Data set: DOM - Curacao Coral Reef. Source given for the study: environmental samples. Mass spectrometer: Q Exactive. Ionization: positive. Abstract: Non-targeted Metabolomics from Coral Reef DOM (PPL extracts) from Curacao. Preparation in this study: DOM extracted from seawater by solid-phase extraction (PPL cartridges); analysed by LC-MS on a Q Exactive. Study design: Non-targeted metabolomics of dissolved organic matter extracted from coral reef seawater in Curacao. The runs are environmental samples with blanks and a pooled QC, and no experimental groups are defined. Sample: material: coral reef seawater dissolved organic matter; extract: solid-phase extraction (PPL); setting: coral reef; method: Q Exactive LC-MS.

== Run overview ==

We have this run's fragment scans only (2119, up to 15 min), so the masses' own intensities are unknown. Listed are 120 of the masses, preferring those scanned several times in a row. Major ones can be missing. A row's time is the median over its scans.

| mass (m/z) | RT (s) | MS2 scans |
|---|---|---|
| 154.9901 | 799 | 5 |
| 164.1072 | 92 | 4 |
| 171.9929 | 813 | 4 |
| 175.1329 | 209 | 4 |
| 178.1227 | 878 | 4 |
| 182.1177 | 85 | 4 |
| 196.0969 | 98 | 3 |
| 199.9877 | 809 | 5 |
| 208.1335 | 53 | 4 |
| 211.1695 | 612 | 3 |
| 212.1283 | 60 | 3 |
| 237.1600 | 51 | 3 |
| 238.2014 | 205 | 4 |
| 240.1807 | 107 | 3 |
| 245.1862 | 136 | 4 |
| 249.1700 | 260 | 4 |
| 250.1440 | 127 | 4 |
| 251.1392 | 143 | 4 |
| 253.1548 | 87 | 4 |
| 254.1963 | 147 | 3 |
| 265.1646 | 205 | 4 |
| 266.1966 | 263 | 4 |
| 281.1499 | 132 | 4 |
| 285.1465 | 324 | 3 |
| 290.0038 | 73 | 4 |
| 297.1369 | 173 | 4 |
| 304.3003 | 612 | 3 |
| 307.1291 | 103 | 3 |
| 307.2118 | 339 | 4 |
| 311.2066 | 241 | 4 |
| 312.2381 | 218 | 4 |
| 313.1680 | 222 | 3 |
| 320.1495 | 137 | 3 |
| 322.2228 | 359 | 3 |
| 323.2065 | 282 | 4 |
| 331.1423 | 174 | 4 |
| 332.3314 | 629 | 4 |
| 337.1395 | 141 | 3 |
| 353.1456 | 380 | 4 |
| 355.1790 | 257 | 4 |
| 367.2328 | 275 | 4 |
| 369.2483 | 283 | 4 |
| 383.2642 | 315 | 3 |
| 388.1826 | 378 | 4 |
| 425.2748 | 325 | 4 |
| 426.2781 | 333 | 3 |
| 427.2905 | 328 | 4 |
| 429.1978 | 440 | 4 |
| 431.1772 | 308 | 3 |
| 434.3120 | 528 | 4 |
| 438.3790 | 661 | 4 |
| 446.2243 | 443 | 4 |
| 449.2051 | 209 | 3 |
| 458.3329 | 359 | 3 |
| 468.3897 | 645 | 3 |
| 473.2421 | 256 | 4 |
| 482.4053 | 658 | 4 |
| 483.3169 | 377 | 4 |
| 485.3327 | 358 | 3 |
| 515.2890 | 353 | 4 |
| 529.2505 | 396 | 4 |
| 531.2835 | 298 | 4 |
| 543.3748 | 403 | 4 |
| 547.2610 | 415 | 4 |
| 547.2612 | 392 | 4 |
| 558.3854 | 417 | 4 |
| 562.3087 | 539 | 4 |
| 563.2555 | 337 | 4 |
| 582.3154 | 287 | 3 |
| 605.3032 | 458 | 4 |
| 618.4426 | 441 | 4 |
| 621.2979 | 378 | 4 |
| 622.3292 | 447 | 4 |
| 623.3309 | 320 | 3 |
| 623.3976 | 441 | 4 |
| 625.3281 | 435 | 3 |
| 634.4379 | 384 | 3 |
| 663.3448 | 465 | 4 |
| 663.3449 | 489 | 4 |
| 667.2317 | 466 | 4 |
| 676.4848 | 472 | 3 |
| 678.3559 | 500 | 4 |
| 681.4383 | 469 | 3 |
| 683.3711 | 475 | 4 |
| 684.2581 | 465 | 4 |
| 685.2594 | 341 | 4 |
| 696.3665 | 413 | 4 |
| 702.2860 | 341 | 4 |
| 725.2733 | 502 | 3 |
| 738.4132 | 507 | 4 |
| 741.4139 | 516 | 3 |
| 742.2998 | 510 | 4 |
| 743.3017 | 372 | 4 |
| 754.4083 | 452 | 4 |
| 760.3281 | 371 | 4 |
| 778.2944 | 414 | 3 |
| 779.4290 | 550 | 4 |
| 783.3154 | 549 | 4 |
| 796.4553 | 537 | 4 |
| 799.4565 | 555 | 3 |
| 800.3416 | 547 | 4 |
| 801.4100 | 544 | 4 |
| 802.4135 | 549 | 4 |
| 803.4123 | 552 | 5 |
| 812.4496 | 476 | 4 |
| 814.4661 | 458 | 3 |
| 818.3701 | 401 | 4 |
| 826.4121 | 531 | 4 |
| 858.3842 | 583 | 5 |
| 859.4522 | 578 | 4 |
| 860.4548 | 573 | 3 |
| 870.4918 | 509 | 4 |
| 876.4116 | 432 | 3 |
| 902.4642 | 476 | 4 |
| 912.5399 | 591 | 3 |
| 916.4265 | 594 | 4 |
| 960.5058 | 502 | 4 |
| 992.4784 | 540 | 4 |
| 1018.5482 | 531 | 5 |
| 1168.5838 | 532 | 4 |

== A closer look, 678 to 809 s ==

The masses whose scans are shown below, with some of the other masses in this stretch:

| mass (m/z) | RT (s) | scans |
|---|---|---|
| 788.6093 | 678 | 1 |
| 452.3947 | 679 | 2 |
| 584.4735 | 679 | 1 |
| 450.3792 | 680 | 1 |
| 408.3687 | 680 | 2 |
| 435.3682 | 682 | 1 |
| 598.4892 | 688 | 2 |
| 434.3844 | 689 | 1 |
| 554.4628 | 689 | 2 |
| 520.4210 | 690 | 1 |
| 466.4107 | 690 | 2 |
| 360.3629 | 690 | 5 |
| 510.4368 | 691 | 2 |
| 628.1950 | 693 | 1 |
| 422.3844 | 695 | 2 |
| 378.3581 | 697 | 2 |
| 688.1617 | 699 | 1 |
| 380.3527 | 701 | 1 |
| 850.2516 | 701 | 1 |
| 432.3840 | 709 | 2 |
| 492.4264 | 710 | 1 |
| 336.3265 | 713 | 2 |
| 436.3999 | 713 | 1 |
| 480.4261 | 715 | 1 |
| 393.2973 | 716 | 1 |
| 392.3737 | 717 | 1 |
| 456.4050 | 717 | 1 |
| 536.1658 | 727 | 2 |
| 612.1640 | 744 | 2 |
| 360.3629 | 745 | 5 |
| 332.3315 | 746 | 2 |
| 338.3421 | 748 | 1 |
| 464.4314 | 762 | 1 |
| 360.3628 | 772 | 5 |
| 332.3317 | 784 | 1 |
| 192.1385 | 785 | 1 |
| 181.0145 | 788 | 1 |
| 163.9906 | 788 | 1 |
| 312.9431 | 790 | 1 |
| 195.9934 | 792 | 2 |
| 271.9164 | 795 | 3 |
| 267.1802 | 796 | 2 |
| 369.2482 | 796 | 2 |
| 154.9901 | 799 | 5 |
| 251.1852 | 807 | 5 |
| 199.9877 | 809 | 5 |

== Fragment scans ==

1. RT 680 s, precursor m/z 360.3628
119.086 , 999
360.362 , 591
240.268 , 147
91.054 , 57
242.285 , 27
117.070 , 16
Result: [M]+ of C25H46N; a weak lead is (4-ethylphenyl)methyl-dimethyl-tetradecylazanium, CCCCCCCCCCCCCC[N+](C)(C)Cc1ccc(CC)cc1 or something close to it. Likely class: Benzene and substituted derivatives.
Assigned peaks:
91.054 = C7H7+
119.086 = C9H11+
240.268 = C16H34N+
360.362 = C25H46N+ precursor

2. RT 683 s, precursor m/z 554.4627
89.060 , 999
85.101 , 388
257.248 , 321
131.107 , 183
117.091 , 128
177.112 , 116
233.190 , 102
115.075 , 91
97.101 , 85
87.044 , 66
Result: Likely formula C29H60O8 ([M+NH4]+, ion C29H64NO8+). Likely class: Organooxygen compounds.
Assigned peaks:
85.101 = C6H13+
87.044 = C4H7O2+
97.101 = C7H13+
115.075 = C6H11O2+
117.091 = C6H13O2+
131.107 = C7H15O2+
233.190 = C16H25O+
257.248 = C16H33O2+

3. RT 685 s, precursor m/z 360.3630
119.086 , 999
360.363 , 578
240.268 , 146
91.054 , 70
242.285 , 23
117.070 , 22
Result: The ion is C25H46N+. Likely class: Benzene and substituted derivatives.
Assigned peaks:
91.054 = C7H7+
119.086 = C9H11+
240.268 = C16H34N+
360.363 = C25H46N+ precursor

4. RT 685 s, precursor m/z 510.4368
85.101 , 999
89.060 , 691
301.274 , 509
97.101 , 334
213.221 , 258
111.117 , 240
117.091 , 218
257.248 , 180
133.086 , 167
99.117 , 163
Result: [M+NH4]+ of C27H56O7; a weak lead is CCCCCCCCCCCCCCCOCCOCCOCCOCCOCCOCCO or something close to it. Likely class: Organooxygen compounds.
Assigned peaks:
85.101 = C6H13+
97.101 = C7H13+
99.117 = C7H15+
111.117 = C8H15+
117.091 = C6H13O2+
213.221 = C14H29O+
257.248 = C16H33O2+

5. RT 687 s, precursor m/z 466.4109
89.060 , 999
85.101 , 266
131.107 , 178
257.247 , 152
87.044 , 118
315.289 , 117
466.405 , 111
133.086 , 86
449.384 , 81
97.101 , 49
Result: Likely formula C25H52O6 ([M+NH4]+, ion C25H56NO6+). Likely class: Organooxygen compounds.
Assigned peaks:
85.101 = C6H13+
87.044 = C4H7O2+
97.101 = C7H13+
131.107 = C7H15O2+
449.384 = C25H53O6+ (loss of NH3)
466.405 = C25H56NO6+ precursor
Structure candidates for C25H52O6 [M+NH4]+, most likely first:
CCCCCCCCCCCCOCCOCCOCC(C)OCC(C)OCC(C)O (in silico), p=11%
CCCCCCCCCCCCOCC(C)OCC(C)OCC(C)OCCOCCO, p=6%
none of these, p=83%

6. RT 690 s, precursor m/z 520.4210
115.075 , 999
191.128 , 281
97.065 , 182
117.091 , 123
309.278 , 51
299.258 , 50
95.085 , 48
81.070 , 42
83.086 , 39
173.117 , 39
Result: Likely formula C28H54O7 ([M+NH4]+, ion C28H58NO7+).
Assigned peaks:
81.070 = C6H9+
95.085 = C7H11+
97.065 = C6H9O+
115.075 = C6H11O2+
117.091 = C6H13O2+
191.128 = C9H19O4+
299.258 = C18H35O3+

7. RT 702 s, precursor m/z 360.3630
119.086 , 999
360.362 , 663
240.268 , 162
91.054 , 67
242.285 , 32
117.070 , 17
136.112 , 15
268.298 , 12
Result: The ion is C25H46N+. Likely class: Benzene and substituted derivatives.
Assigned peaks:
91.054 = C7H7+
119.086 = C9H11+
240.268 = C16H34N+
360.362 = C25H46N+ precursor

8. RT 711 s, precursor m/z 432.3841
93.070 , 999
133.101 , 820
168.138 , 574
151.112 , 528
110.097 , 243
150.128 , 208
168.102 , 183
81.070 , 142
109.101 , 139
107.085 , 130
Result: Likely formula C28H49NO2 ([M+H]+, ion C28H50NO2+).
Assigned peaks:
81.070 = C6H9+
93.070 = C7H9+
107.085 = C8H11+
109.101 = C8H13+
110.097 = C7H12N+
133.101 = C10H13+
150.128 = C10H16N+
151.112 = C10H15O+
168.102 = C9H14NO2+
168.138 = C10H18NO+

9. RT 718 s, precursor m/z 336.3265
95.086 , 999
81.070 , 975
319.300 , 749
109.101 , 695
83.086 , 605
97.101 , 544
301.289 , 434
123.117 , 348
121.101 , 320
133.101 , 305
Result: Likely formula C22H41NO ([M+H]+, ion C22H42NO+).
Assigned peaks:
81.070 = C6H9+
83.086 = C6H11+
95.086 = C7H11+
97.101 = C7H13+
109.101 = C8H13+
121.101 = C9H13+
123.117 = C9H15+
133.101 = C10H13+
301.289 = C22H37+ (loss of H2O + NH3)
319.300 = C22H39O+ (loss of NH3)

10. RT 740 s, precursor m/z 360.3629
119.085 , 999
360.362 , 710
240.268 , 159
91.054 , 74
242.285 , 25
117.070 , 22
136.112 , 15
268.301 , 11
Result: The ion is C25H46N+. Likely class: Benzene and substituted derivatives.
Assigned peaks:
91.054 = C7H7+
119.085 = C9H11+
240.268 = C16H34N+
360.362 = C25H46N+ precursor

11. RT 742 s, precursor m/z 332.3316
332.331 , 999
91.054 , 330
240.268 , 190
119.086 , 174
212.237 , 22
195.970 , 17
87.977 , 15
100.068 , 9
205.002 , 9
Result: The ion is C23H42N+. Likely class: Benzene and substituted derivatives.
Assigned peaks:
91.054 = C7H7+
119.086 = C9H11+
212.237 = C14H30N+
240.268 = C16H34N+ (loss of C7H8)
332.331 = C23H42N+ precursor

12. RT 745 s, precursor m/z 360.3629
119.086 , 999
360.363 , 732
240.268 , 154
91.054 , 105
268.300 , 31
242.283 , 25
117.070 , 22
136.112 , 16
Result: The ion is C25H46N+. Likely class: Benzene and substituted derivatives.
Assigned peaks:
91.054 = C7H7+
119.086 = C9H11+
240.268 = C16H34N+
360.363 = C25H46N+ precursor

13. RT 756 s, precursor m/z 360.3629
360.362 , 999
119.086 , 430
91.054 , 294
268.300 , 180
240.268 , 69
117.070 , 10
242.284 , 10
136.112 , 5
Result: The ion is C25H46N+. Likely class: Benzene and substituted derivatives.
Assigned peaks:
91.054 = C7H7+
119.086 = C9H11+
240.268 = C16H34N+
268.300 = C18H38N+ (loss of C7H8)
360.362 = C25H46N+ precursor

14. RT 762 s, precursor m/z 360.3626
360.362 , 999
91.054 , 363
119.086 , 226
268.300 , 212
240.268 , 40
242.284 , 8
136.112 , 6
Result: [M]+ of C25H46N: Cetalkonium, CCCCCCCCCCCCCCCC[N+](C)(C)Cc1ccccc1, or an isomer much like it. Likely class: Benzene and substituted derivatives.
Assigned peaks:
91.054 = C7H7+
119.086 = C9H11+
240.268 = C16H34N+
268.300 = C18H38N+ (loss of C7H8)
360.362 = C25H46N+ precursor

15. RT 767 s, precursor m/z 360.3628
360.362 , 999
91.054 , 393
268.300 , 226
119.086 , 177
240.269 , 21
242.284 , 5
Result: [M]+ of C25H46N: Cetalkonium, CCCCCCCCCCCCCCCC[N+](C)(C)Cc1ccccc1, or an isomer much like it. Likely class: Benzene and substituted derivatives.
Assigned peaks:
91.054 = C7H7+
119.086 = C9H11+
240.269 = C16H34N+
268.300 = C18H38N+ (loss of C7H8)
360.362 = C25H46N+ precursor

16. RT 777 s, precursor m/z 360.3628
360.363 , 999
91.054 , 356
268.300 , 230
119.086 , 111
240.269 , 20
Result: [M]+ of C25H46N: Cetalkonium, CCCCCCCCCCCCCCCC[N+](C)(C)Cc1ccccc1, or an isomer much like it. Likely class: Benzene and substituted derivatives.
Assigned peaks:
91.054 = C7H7+
119.086 = C9H11+
240.269 = C16H34N+
268.300 = C18H38N+ (loss of C7H8)
360.363 = C25H46N+ precursor

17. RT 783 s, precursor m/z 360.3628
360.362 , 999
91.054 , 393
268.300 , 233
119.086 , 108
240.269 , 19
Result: [M]+ of C25H46N: Cetalkonium, CCCCCCCCCCCCCCCC[N+](C)(C)Cc1ccccc1, or an isomer much like it. Likely class: Benzene and substituted derivatives.
Assigned peaks:
91.054 = C7H7+
119.086 = C9H11+
240.269 = C16H34N+
268.300 = C18H38N+ (loss of C7H8)
360.362 = C25H46N+ precursor

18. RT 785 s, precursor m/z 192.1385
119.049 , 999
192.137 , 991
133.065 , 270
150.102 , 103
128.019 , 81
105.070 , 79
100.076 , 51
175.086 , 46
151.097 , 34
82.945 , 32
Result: The ion is C12H18NO+. Likely class: Benzene and substituted derivatives.
Assigned peaks:
100.076 = C5H10NO+ (loss of C7H8)
105.070 = C8H9+ (loss of C4H9NO)
119.049 = C8H7O+ (loss of C4H11N)
133.065 = C9H9O+ (loss of C3H9N)
192.137 = C12H18NO+ precursor

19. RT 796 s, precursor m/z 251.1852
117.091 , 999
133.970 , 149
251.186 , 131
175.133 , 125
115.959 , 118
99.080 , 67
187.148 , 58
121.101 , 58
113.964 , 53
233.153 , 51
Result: Likely formula C12H26O5 ([M+H]+, ion C12H27O5+). Likely class: Organooxygen compounds.
Assigned peaks:
99.080 = C6H11O+
117.091 = C6H13O2+
121.101 = C9H13+
175.133 = C9H19O3+ (loss of C3H8O2)
251.186 = C12H27O5+ precursor
Structure candidates for C12H26O5 [M+H]+, most likely first:
CC(O)COCC(C)OC(C)COCC(C)O, p=29%
Tetrapropylene glycol, CC(O)COC(C)COC(C)COC(C)CO, p=18%
CC(O)COC(C)COCC(C)OCC(C)O, p=17%
1-[2-[2-(2-hydroxypropoxy)propoxy]propoxy]propan-2-ol, CC(O)COCC(C)OCC(C)OCC(C)O, p=9%
3-[3-[3-(3-hydroxypropoxy)propoxy]propoxy]propan-1-ol, OCCCOCCCOCCCOCCCO, p=9%
none of these, p=18%

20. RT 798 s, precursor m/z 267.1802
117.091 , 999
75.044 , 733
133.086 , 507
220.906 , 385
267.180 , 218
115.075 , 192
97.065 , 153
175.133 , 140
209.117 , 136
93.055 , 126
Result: Likely formula C12H26O6 ([M+H]+, ion C12H27O6+). Likely class: Glycerolipids.
Assigned peaks:
75.044 = C3H7O2+
93.055 = C3H9O3+
97.065 = C6H9O+
115.075 = C6H11O2+
117.091 = C6H13O2+
133.086 = C6H13O3+
175.133 = C9H19O3+ (loss of C3H8O3)
267.180 = C12H27O6+ precursor
Structure candidates for C12H26O6 [M+H]+, most likely first:
CC(CO)OCC(C)OCC(C)OCC(O)CO, p=18%
3-[2-[2-(2-hydroxypropoxy)propoxy]propoxy]propane-1,2-diol, CC(O)COC(C)COC(C)COCC(O)CO, p=16%
none of these, p=66%

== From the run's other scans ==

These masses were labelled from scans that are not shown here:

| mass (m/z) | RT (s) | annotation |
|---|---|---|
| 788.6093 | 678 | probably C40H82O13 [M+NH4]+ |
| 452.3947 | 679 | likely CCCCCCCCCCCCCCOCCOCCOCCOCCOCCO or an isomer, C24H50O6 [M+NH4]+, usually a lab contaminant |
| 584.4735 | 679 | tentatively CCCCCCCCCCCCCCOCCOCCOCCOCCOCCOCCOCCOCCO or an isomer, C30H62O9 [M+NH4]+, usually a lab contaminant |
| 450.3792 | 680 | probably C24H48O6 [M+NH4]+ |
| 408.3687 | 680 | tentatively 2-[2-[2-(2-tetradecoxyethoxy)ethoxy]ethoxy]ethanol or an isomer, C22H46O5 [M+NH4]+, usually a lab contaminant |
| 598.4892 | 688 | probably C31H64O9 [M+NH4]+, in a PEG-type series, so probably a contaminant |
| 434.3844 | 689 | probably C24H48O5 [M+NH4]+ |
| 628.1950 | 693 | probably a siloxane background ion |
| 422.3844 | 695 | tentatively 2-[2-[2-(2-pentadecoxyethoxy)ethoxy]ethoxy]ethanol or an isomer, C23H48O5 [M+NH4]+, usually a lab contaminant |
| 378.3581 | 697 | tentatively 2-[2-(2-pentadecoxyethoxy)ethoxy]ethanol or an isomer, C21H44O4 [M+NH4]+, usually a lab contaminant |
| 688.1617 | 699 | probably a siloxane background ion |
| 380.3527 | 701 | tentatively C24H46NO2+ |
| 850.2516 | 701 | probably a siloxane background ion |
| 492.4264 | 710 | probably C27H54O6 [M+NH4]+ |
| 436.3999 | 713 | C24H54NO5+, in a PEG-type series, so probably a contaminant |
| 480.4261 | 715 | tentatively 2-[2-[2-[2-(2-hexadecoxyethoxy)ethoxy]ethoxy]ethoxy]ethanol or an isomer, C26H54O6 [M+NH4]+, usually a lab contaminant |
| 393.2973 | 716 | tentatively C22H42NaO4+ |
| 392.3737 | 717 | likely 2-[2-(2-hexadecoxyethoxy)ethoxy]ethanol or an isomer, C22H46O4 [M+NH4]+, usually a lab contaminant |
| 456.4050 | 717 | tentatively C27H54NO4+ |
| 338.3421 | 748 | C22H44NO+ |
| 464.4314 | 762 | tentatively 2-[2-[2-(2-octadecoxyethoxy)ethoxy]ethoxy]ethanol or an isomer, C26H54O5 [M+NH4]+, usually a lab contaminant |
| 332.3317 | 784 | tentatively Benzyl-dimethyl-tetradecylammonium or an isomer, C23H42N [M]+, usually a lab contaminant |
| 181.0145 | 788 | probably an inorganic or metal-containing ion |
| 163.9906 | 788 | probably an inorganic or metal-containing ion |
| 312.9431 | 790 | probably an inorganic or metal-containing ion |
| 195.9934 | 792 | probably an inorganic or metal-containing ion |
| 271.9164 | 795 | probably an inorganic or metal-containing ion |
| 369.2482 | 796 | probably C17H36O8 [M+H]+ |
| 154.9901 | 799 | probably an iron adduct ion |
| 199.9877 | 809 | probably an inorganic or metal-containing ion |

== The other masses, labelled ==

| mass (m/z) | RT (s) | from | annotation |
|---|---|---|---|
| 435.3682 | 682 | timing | probably [M+H]+ of the molecule that gives 452.3947 (likely CCCCCCCCCCCCCCOCCOCCOCCOCCOCCO or an isomer), usually a lab contaminant |
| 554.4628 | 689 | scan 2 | probably C29H60O8 [M+NH4]+, in a PEG-type series, so probably a contaminant |
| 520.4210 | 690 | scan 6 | probably C28H54O7 [M+NH4]+ |
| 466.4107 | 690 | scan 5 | probably C25H52O6 [M+NH4]+, in a PEG-type series, so probably a contaminant |
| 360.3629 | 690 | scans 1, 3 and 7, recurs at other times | tentatively (4-ethylphenyl)methyl-dimethyl-tetradecylazanium or an isomer, C25H46N [M]+, usually a lab contaminant (perhaps background, or a peak's tail) |
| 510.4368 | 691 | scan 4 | tentatively CCCCCCCCCCCCCCCOCCOCCOCCOCCOCCOCCO or an isomer, C27H56O7 [M+NH4]+, usually a lab contaminant |
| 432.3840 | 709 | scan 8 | probably C28H49NO2 [M+H]+ |
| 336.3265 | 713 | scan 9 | probably C22H41NO [M+H]+ |
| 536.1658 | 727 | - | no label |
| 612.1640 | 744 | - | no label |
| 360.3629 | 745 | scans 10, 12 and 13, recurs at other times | C25H46N+ (perhaps background, or a peak's tail) |
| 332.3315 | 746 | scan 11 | C23H42N+ |
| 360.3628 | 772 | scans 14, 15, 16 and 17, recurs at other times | Cetalkonium or an isomer, C25H46N [M]+, usually a lab contaminant (perhaps background, or a peak's tail) |
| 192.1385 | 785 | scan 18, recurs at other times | C12H18NO+ (perhaps background, or a peak's tail) |
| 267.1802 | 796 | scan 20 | probably C12H26O6 [M+H]+ |
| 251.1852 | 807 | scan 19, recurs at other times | probably C12H26O5 [M+H]+ (perhaps background, or a peak's tail) |

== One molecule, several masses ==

- At 679 s, 2 masses probably come from one molecule, likely CCCCCCCCCCCCCCOCCOCCOCCOCCOCCO or an isomer (C24H50O6), usually a lab contaminant: 452.3947 [M+NH4]+ and 435.3682 [M+H]+.